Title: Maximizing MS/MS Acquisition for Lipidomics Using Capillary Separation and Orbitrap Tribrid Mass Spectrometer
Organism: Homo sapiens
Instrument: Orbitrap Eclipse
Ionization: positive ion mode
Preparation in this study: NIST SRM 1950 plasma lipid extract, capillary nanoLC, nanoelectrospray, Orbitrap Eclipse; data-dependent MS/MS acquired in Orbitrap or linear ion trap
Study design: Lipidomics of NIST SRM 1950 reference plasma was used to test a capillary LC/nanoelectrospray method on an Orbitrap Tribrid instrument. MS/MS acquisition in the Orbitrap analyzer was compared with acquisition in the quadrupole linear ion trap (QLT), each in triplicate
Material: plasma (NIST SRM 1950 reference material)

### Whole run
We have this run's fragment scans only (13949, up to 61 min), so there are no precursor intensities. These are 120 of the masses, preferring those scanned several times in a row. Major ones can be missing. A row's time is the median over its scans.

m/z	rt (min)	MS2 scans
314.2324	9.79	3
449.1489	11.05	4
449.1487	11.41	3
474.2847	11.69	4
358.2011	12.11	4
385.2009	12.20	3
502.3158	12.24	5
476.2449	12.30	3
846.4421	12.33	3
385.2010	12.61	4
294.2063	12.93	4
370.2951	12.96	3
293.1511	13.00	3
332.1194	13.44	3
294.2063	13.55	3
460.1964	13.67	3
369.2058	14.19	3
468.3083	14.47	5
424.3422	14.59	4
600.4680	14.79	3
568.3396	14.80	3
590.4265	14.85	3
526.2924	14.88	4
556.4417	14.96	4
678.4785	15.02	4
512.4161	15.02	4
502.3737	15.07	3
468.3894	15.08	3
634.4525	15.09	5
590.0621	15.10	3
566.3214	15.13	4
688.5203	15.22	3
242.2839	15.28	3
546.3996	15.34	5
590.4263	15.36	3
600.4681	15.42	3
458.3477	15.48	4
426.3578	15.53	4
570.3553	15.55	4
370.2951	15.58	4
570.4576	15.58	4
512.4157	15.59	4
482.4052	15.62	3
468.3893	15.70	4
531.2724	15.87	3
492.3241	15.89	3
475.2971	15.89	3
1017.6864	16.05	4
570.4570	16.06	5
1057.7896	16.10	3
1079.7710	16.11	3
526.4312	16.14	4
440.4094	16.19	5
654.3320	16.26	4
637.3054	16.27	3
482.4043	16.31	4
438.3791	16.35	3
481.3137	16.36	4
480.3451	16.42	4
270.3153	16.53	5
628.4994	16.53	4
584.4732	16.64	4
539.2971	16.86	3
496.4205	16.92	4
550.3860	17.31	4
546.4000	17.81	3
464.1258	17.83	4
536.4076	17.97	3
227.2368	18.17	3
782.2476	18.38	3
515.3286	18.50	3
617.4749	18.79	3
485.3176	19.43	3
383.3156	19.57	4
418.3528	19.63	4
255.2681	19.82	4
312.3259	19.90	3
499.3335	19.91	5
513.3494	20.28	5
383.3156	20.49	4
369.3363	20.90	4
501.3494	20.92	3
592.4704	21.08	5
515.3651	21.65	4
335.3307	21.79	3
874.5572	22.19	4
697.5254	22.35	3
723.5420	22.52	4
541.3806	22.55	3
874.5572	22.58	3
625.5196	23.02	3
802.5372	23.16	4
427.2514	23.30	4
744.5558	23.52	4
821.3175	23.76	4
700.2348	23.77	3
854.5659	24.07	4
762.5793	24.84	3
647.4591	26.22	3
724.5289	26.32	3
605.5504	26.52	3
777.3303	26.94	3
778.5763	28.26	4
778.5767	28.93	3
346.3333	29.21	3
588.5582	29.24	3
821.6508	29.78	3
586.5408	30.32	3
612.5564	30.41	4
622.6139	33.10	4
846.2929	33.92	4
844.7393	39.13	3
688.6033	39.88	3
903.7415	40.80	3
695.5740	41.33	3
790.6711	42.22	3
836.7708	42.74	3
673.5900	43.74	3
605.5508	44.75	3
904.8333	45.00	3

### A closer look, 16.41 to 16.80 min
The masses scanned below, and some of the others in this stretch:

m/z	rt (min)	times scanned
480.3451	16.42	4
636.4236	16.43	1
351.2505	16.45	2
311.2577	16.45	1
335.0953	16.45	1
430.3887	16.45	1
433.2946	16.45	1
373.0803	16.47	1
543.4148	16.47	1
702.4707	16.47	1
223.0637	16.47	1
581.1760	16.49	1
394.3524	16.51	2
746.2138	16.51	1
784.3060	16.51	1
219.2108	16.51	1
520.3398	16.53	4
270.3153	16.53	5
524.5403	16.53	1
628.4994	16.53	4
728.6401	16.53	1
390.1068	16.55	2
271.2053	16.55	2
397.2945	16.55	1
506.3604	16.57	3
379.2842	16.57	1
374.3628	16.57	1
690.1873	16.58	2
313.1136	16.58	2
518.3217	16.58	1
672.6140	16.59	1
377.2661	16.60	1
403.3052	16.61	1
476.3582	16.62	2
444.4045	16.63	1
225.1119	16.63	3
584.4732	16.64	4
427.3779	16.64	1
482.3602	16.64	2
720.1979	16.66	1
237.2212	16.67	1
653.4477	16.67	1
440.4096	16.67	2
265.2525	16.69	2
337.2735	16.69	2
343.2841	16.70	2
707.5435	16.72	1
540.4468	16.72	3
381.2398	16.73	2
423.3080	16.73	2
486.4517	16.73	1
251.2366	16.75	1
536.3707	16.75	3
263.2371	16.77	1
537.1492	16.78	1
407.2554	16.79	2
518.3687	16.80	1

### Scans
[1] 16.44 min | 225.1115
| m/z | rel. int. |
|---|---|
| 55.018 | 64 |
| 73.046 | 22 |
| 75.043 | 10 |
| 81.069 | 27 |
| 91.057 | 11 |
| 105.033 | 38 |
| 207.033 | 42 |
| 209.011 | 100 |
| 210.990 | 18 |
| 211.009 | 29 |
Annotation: Ion formula probably C12H17O4+. A better scan would help confirm this.

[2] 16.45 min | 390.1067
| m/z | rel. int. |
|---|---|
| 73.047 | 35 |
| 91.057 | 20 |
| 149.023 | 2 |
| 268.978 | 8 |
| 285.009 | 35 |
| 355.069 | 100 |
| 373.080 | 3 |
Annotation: Likely siloxane background ion.

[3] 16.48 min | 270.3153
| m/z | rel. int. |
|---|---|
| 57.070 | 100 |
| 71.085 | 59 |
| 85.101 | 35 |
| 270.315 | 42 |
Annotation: The ion is C18H40N+. Likely class: Organonitrogen compounds.
Peaks: 270.315 = C18H40N+ precursor | 85.101 = C6H13+ (loss of C12H27N) | 71.085 = C5H11+ (loss of C13H29N) | 57.070 = C4H9+

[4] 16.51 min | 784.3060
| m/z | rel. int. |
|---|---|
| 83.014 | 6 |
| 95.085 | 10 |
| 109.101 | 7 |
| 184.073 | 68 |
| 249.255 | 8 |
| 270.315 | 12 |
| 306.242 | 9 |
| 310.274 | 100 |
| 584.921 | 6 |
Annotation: By mass alone: 109.101 C8H13+, 95.085 C7H11+. No formula scored well. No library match.

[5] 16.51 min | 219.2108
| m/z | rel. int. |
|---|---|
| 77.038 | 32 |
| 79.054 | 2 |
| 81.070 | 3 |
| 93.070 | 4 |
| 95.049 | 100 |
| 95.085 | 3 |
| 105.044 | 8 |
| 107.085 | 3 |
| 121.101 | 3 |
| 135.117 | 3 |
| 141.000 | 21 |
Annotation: The ion is C16H27+. This ion alone may not settle the call. Some main peaks are unassigned, so the spectrum may be mixed.

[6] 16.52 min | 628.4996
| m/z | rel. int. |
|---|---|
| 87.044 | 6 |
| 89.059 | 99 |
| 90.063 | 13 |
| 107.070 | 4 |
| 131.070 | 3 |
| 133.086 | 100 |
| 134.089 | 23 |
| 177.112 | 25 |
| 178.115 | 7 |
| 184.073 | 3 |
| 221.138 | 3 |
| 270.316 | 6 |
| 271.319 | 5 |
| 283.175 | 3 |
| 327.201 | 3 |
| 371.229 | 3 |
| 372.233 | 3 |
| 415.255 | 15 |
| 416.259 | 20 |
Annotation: Likely formula C32H66O10 ([M+NH4]+, ion C32H70NO10+). Likely class: Organooxygen compounds.
Ranked candidates for C32H66O10 [M+NH4]+: 0.29 CCCCCCCCCCCCCCOCCOCCOCCOCCOCCOCCOCCOCCOCCO | 0.04 CCCCCCCCCCCCC(C)OCCOCCOCCOCCOCCOCCOCCOCCOCCO (in silico) | 0.67 something else
Peaks: 177.112 = C8H17O4+ | 133.086 = C6H13O3+ | 107.070 = C4H11O3+ | 89.059 = C4H9O2+ | 87.044 = C4H7O2+

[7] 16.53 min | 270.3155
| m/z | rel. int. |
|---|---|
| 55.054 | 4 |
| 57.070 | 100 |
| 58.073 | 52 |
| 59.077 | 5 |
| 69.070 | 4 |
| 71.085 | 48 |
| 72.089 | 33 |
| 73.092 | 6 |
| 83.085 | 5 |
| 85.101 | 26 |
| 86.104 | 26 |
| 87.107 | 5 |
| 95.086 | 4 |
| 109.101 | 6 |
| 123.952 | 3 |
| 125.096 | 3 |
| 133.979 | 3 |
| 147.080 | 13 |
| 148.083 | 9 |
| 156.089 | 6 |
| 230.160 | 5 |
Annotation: The ion is C18H40N+. Likely class: Organonitrogen compounds.
Peaks: 85.101 = C6H13+ (loss of C12H27N) | 83.085 = C6H11+ | 71.085 = C5H11+ (loss of C13H29N) | 57.070 = C4H9+

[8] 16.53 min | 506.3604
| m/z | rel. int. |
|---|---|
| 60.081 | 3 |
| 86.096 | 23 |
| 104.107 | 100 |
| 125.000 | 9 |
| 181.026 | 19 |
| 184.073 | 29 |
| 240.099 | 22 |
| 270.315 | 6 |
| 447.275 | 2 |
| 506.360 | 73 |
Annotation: [M+H]+ of LPC O-18:2, C26H52NO6P.
Peaks: 506.360 = C26H53NO6P+ precursor | 270.315 = C18H40N+ | 240.099 = C8H19NO5P+ | 184.073 = C5H15NO4P+ | 181.026 = C5H10O5P+ | 125.000 = C2H6O4P+ | 104.107 = C5H14NO+ | 86.096 = C5H12N+

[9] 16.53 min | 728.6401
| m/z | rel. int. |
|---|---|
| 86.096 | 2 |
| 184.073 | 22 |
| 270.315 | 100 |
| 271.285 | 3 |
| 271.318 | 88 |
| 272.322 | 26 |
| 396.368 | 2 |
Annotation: Ion formula probably C43H86NO7+.
Peaks: 270.315 = C18H40N+

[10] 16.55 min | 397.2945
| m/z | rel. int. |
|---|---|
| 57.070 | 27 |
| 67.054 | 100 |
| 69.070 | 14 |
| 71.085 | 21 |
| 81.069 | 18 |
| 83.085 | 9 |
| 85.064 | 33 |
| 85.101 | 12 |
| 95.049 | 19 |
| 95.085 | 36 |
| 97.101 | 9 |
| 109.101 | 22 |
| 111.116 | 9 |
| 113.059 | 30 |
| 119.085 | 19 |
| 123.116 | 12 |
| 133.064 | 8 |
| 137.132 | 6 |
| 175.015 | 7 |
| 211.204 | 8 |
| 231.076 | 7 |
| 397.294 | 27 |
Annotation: Ion formula probably C23H41O5+.
Peaks: 397.294 = C23H41O5+ precursor | 211.204 = C14H27O+ (loss of C9H14O4) | 137.132 = C10H17+ | 133.064 = C9H9O+ | 123.116 = C9H15+ | 119.085 = C9H11+ | 113.059 = C6H9O2+ | 111.116 = C8H15+ | 109.101 = C8H13+ | 97.101 = C7H13+ | 95.085 = C7H11+ | 95.049 = C6H7O+ | 85.101 = C6H13+ | 85.064 = C5H9O+ | 83.085 = C6H11+ | 81.069 = C6H9+ | 71.085 = C5H11+ | 69.070 = C5H9+ | 67.054 = C5H7+ | 57.070 = C4H9+

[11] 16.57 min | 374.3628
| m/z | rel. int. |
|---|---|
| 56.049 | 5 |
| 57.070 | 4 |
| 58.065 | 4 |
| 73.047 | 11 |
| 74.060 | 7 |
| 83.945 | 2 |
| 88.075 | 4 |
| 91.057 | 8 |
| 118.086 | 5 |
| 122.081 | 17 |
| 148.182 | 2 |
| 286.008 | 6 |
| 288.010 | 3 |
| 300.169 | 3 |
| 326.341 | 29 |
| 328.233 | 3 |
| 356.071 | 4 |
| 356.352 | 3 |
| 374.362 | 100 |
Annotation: Ion formula probably C22H48NO3+.
Peaks: 374.362 = C22H48NO3+ precursor | 356.352 = C22H46NO2+ (loss of H2O) | 326.341 = C21H44NO+ (loss of CH4O2) | 122.081 = C4H12NO3+ | 118.086 = C5H12NO2+ | 88.075 = C4H10NO+ | 74.060 = C3H8NO+ | 58.065 = C3H8N+ | 57.070 = C4H9+ | 56.049 = C3H6N+

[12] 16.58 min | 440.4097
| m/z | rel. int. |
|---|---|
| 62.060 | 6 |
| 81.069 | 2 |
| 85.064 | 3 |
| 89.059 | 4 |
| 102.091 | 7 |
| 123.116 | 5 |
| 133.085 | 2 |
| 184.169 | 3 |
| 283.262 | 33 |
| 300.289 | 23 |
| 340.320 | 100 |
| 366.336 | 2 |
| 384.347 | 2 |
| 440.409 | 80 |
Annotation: Likely formula C27H53NO3 ([M+H]+, ion C27H54NO3+). Likely class: Fatty Acyls.
Ranked candidates for C27H53NO3 [M+H]+: 0.20 CCCCCCCCCCCCCCCC(=O)OCCN1C(C)(C)CC(O)CC1(C)C (in silico) | 0.80 something else
Peaks: 440.409 = C27H54NO3+ precursor | 340.320 = C21H42NO2+ (loss of C6H12O) | 300.289 = C18H38NO2+ (loss of C9H16O) | 283.262 = C18H35O2+ (loss of C9H19NO) | 123.116 = C9H15+ | 102.091 = C5H12NO+ | 62.060 = C2H8NO+

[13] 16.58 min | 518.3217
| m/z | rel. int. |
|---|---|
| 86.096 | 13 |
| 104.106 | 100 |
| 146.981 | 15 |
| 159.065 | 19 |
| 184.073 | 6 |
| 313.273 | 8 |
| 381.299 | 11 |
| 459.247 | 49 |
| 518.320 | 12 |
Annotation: Lipid LPC 16:0 (C24H50NO7P, [M+Na]+), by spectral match. (lysophosphatidylcholine).
Peaks: 518.320 = C24H50NNaO7P+ precursor | 459.247 = C21H41NaO7P+ (loss of C3H9N) | 313.273 = C19H37O3+ | 146.981 = C2H5NaO4P+ | 104.106 = C5H14NO+ | 86.096 = C5H12N+

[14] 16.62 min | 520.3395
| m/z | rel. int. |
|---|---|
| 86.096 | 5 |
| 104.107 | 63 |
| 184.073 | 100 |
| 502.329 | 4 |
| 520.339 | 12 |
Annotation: Level 3: LPC 18:2 | C26H50NO7P | [M+H]+.
Peaks: 520.339 = C26H51NO7P+ precursor | 502.329 = C26H49NO6P+ (loss of H2O) | 184.073 = C5H15NO4P+ | 104.107 = C5H14NO+ | 86.096 = C5H12N+

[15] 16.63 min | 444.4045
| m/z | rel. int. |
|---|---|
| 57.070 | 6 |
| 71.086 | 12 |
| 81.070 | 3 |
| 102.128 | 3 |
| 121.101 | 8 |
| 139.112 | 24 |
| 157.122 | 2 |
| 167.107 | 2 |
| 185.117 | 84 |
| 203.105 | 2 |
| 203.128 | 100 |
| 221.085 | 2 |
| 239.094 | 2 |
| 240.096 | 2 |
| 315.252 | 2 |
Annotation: Likely formula C26H50O4 ([M+NH4]+, ion C26H54NO4+). Likely class: Fatty Acyls.
Ranked candidates for C26H50O4 [M+NH4]+: 0.22 bis (2ethylhexyl) sebacate, CCCCC(CC)COC(=O)CCCCCCCCC(=O)OCC(CC)CCCC | 0.08 Dioctyl sebacate, CCCCCCCCOC(=O)CCCCCCCCC(=O)OCCCCCCCC | 0.70 something else
Peaks: 203.128 = C10H19O4+ | 185.117 = C10H17O3+ | 139.112 = C9H15O+ | 121.101 = C9H13+ | 71.086 = C5H11+ | 57.070 = C4H9+

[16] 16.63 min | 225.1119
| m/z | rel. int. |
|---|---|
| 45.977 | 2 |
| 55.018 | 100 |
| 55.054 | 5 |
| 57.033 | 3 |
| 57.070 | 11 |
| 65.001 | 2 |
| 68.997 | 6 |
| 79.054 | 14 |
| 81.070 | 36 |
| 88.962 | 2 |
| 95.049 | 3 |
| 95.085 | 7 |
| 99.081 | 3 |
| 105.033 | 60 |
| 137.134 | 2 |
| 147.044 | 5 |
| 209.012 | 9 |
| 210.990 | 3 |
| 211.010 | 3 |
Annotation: Likely formula C12H16O4 ([M+H]+, ion C12H17O4+).
Ranked candidates for C12H16O4 [M+H]+: 0.08 (2-prop-2-enoyloxycyclohexyl) prop-2-enoate, C=CC(=O)OC1CCCCC1OC(=O)C=C | 0.08 (4-prop-2-enoyloxycyclohexyl) prop-2-enoate, C=CC(=O)OC1CCC(OC(=O)C=C)CC1 | 0.03 (3-prop-2-enoyloxycyclohexyl) prop-2-enoate, C=CC(=O)OC1CCCC(OC(=O)C=C)C1 | 0.81 something else
Peaks: 147.044 = C9H7O2+ | 105.033 = C7H5O+ (loss of C5H12O3) | 95.085 = C7H11+ (loss of C5H6O4) | 81.070 = C6H9+ (loss of C6H8O4) | 79.054 = C6H7+ (loss of C6H10O4) | 68.997 = C3HO2+ (loss of C9H16O2) | 57.070 = C4H9+ (loss of C8H8O4) | 55.054 = C4H7+ (loss of C8H10O4) | 55.018 = C3H3O+ (loss of C9H14O3)

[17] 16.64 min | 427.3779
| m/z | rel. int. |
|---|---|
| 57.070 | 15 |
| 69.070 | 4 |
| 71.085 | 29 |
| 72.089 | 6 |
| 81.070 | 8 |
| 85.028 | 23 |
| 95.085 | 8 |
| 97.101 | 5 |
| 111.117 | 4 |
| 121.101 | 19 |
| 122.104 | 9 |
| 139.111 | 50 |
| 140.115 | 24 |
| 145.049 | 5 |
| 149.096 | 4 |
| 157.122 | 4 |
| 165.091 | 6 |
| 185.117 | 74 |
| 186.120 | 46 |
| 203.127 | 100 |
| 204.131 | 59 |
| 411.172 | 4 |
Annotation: Likely formula C26H50O4 ([M+H]+, ion C26H51O4+). Likely class: Fatty Acyls.
Ranked candidates for C26H50O4 [M+H]+: 0.10 bis (2ethylhexyl) sebacate, CCCCC(CC)COC(=O)CCCCCCCCC(=O)OCC(CC)CCCC | 0.10 Dioctyl sebacate, CCCCCCCCOC(=O)CCCCCCCCC(=O)OCCCCCCCC | 0.03 bis(6-methylheptyl) decanedioate, CC(C)CCCCCOC(=O)CCCCCCCCC(=O)OCCCCCC(C)C | 0.77 something else
Peaks: 203.127 = C10H19O4+ | 185.117 = C10H17O3+ | 165.091 = C10H13O2+ | 149.096 = C10H13O+ | 145.049 = C6H9O4+ | 139.111 = C9H15O+ | 121.101 = C9H13+ | 97.101 = C7H13+ | 95.085 = C7H11+ | 85.028 = C4H5O2+ | 81.070 = C6H9+ | 71.085 = C5H11+ | 69.070 = C5H9+ | 57.070 = C4H9+

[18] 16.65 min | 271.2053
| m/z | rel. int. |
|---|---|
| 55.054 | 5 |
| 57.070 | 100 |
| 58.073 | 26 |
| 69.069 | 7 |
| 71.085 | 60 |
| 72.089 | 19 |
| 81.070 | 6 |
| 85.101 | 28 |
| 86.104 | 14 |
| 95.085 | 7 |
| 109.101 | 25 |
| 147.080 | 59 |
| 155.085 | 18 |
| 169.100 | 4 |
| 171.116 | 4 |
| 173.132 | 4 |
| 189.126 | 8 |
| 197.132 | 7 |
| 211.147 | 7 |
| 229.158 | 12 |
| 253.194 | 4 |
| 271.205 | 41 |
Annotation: Ion formula probably C19H27O+.
Peaks: 271.205 = C19H27O+ precursor | 253.194 = C19H25+ (loss of H2O) | 229.158 = C16H21O+ (loss of C3H6) | 211.147 = C16H19+ (loss of C3H8O) | 197.132 = C15H17+ (loss of C4H10O) | 189.126 = C13H17O+ (loss of C6H10) | 173.132 = C13H17+ (loss of C6H10O) | 155.085 = C12H11+ (loss of C7H16O) | 147.080 = C10H11O+ (loss of C9H16) | 109.101 = C8H13+ (loss of C11H14O) | 95.085 = C7H11+ (loss of C12H16O) | 85.101 = C6H13+ (loss of C13H14O) | 81.070 = C6H9+ (loss of C13H18O) | 71.085 = C5H11+ | 69.069 = C5H9+ | 57.070 = C4H9+ | 55.054 = C4H7+

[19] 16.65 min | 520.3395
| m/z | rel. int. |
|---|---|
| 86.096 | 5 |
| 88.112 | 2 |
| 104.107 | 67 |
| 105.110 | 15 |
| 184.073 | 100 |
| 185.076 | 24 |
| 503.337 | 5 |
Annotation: lysophosphatidylcholine; LPC 18:2; C26H50NO7P; [M+H]+.
Peaks: 184.073 = C5H15NO4P+ | 104.107 = C5H14NO+ | 86.096 = C5H12N+

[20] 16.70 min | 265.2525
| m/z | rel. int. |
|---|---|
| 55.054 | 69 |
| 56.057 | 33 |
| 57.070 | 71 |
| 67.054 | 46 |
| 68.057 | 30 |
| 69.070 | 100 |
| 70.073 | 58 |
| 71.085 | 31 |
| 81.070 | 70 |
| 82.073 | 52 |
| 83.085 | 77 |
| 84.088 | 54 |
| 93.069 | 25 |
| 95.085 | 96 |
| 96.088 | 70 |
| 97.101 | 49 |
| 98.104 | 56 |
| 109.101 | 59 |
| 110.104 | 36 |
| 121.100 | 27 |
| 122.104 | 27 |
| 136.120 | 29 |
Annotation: The ion is C18H33O+.
Peaks: 121.100 = C9H13+ (loss of C9H20O) | 109.101 = C8H13+ (loss of C10H20O) | 97.101 = C7H13+ (loss of C11H20O) | 95.085 = C7H11+ (loss of C11H22O) | 93.069 = C7H9+ (loss of C11H24O) | 83.085 = C6H11+ (loss of C12H22O) | 81.070 = C6H9+ (loss of C12H24O) | 71.085 = C5H11+ (loss of C13H22O) | 69.070 = C5H9+ (loss of C13H24O) | 67.054 = C5H7+ (loss of C13H26O) | 57.070 = C4H9+ | 55.054 = C4H7+

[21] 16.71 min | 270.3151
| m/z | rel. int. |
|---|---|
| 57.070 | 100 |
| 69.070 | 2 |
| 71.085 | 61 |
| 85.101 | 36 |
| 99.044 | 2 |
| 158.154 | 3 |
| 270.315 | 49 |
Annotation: The ion is C18H40N+. Likely class: Organonitrogen compounds.
Peaks: 270.315 = C18H40N+ precursor | 85.101 = C6H13+ (loss of C12H27N) | 71.085 = C5H11+ (loss of C13H29N) | 57.070 = C4H9+

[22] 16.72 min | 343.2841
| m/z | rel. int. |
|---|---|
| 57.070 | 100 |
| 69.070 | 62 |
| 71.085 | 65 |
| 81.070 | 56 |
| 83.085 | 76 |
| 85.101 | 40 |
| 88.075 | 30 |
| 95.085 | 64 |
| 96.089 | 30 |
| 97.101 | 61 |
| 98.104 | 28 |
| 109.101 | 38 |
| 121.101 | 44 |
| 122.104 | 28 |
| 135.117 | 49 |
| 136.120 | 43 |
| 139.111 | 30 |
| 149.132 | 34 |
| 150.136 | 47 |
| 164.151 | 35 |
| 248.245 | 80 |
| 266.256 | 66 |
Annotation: Likely formula C20H38O4 ([M+H]+, ion C20H39O4+).
Peaks: 149.132 = C11H17+ | 139.111 = C9H15O+ | 135.117 = C10H15+ | 121.101 = C9H13+ | 109.101 = C8H13+ | 97.101 = C7H13+ | 95.085 = C7H11+ | 85.101 = C6H13+ | 83.085 = C6H11+ | 81.070 = C6H9+ | 71.085 = C5H11+ | 69.070 = C5H9+ | 57.070 = C4H9+

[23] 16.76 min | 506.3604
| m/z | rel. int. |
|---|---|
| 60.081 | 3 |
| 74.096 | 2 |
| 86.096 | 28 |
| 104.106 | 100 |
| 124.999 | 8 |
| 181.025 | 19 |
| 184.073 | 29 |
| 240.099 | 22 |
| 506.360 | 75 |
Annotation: [M+H]+ of LPC O-18:2, C26H52NO6P.
Peaks: 506.360 = C26H53NO6P+ precursor | 240.099 = C8H19NO5P+ | 184.073 = C5H15NO4P+ | 181.025 = C5H10O5P+ | 124.999 = C2H6O4P+ | 104.106 = C5H14NO+ | 86.096 = C5H12N+

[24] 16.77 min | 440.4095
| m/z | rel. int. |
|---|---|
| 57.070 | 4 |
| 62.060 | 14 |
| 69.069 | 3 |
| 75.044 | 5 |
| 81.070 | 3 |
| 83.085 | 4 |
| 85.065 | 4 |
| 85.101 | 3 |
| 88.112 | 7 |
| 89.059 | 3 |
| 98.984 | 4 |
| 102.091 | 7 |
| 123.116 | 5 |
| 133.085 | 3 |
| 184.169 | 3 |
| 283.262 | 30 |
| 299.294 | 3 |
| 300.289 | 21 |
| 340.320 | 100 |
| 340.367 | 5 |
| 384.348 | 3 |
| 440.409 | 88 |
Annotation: Likely formula C27H53NO3 ([M+H]+, ion C27H54NO3+). Likely class: Fatty Acyls.
Ranked candidates for C27H53NO3 [M+H]+: 0.20 CCCCCCCCCCCCCCCC(=O)OCCN1C(C)(C)CC(O)CC1(C)C (in silico) | 0.80 something else
Peaks: 440.409 = C27H54NO3+ precursor | 340.320 = C21H42NO2+ (loss of C6H12O) | 300.289 = C18H38NO2+ (loss of C9H16O) | 283.262 = C18H35O2+ (loss of C9H19NO) | 123.116 = C9H15+ | 102.091 = C5H12NO+ | 88.112 = C5H14N+ | 83.085 = C6H11+ | 75.044 = C3H7O2+ | 62.060 = C2H8NO+ | 57.070 = C4H9+

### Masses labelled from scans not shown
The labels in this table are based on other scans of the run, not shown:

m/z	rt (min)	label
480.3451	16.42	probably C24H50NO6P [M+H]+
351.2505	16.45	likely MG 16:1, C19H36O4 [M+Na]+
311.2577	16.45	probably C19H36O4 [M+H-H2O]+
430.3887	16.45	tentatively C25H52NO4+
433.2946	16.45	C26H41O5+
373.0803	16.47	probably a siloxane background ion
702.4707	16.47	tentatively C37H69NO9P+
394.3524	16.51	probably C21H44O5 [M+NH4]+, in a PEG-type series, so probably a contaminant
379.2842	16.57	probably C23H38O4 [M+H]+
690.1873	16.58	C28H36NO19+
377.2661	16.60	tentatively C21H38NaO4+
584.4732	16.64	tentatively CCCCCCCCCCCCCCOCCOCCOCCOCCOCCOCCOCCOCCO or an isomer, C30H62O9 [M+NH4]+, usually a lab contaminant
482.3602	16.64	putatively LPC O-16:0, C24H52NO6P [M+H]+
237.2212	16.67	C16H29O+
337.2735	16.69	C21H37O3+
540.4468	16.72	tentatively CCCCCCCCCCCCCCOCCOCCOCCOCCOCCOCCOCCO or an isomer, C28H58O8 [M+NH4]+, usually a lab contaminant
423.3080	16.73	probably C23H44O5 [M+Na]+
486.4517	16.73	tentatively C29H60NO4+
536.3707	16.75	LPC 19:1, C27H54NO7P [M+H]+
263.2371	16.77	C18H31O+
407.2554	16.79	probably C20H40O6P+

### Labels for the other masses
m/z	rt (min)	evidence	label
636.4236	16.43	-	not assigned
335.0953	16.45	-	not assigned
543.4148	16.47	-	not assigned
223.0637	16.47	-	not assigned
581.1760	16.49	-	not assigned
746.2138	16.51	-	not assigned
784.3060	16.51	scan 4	not assigned
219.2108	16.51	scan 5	probably C16H27+ (the spectrum may be mixed)
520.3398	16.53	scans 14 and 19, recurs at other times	LPC 18:2, C26H50NO7P [M+H]+ (perhaps background, or a peak's tail)
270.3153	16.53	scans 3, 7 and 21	C18H40N+
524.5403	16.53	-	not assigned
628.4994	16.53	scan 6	probably C32H66O10 [M+NH4]+, in a PEG-type series, so probably a contaminant
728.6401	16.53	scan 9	tentatively C43H86NO7+
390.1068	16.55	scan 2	probably a siloxane background ion
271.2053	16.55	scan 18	tentatively C19H27O+
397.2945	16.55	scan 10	tentatively C23H41O5+
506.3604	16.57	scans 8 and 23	LPC O-18:2, C26H52NO6P [M+H]+
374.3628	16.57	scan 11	tentatively C22H48NO3+
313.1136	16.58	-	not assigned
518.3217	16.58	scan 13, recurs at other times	putatively LPC 16:0, C24H50NO7P [M+Na]+ (perhaps background, or a peak's tail)
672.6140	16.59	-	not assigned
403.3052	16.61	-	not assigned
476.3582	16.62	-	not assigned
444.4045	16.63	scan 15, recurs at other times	probably C26H50O4 [M+NH4]+ (perhaps background, or a peak's tail)
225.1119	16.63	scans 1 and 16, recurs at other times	probably C12H16O4 [M+H]+ (perhaps background, or a peak's tail)
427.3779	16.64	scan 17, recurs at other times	probably C26H50O4 [M+H]+ (perhaps background, or a peak's tail)
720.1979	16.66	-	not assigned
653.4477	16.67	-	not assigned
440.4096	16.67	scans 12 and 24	probably C27H53NO3 [M+H]+
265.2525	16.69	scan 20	C18H33O+
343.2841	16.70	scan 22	probably C20H38O4 [M+H]+
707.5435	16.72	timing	probably [2M+Na]+ of the molecule that gives 343.2841 (C20H38O4)
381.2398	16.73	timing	probably [M+K]+ of the molecule that gives 343.2841 (C20H38O4)
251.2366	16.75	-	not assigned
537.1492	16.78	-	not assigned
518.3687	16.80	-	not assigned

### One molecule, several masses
- At 16.70 min, 3 masses probably come from one molecule, C20H38O4: 343.2841 [M+H]+, 381.2398 [M+K]+ and 707.5435 [2M+Na]+.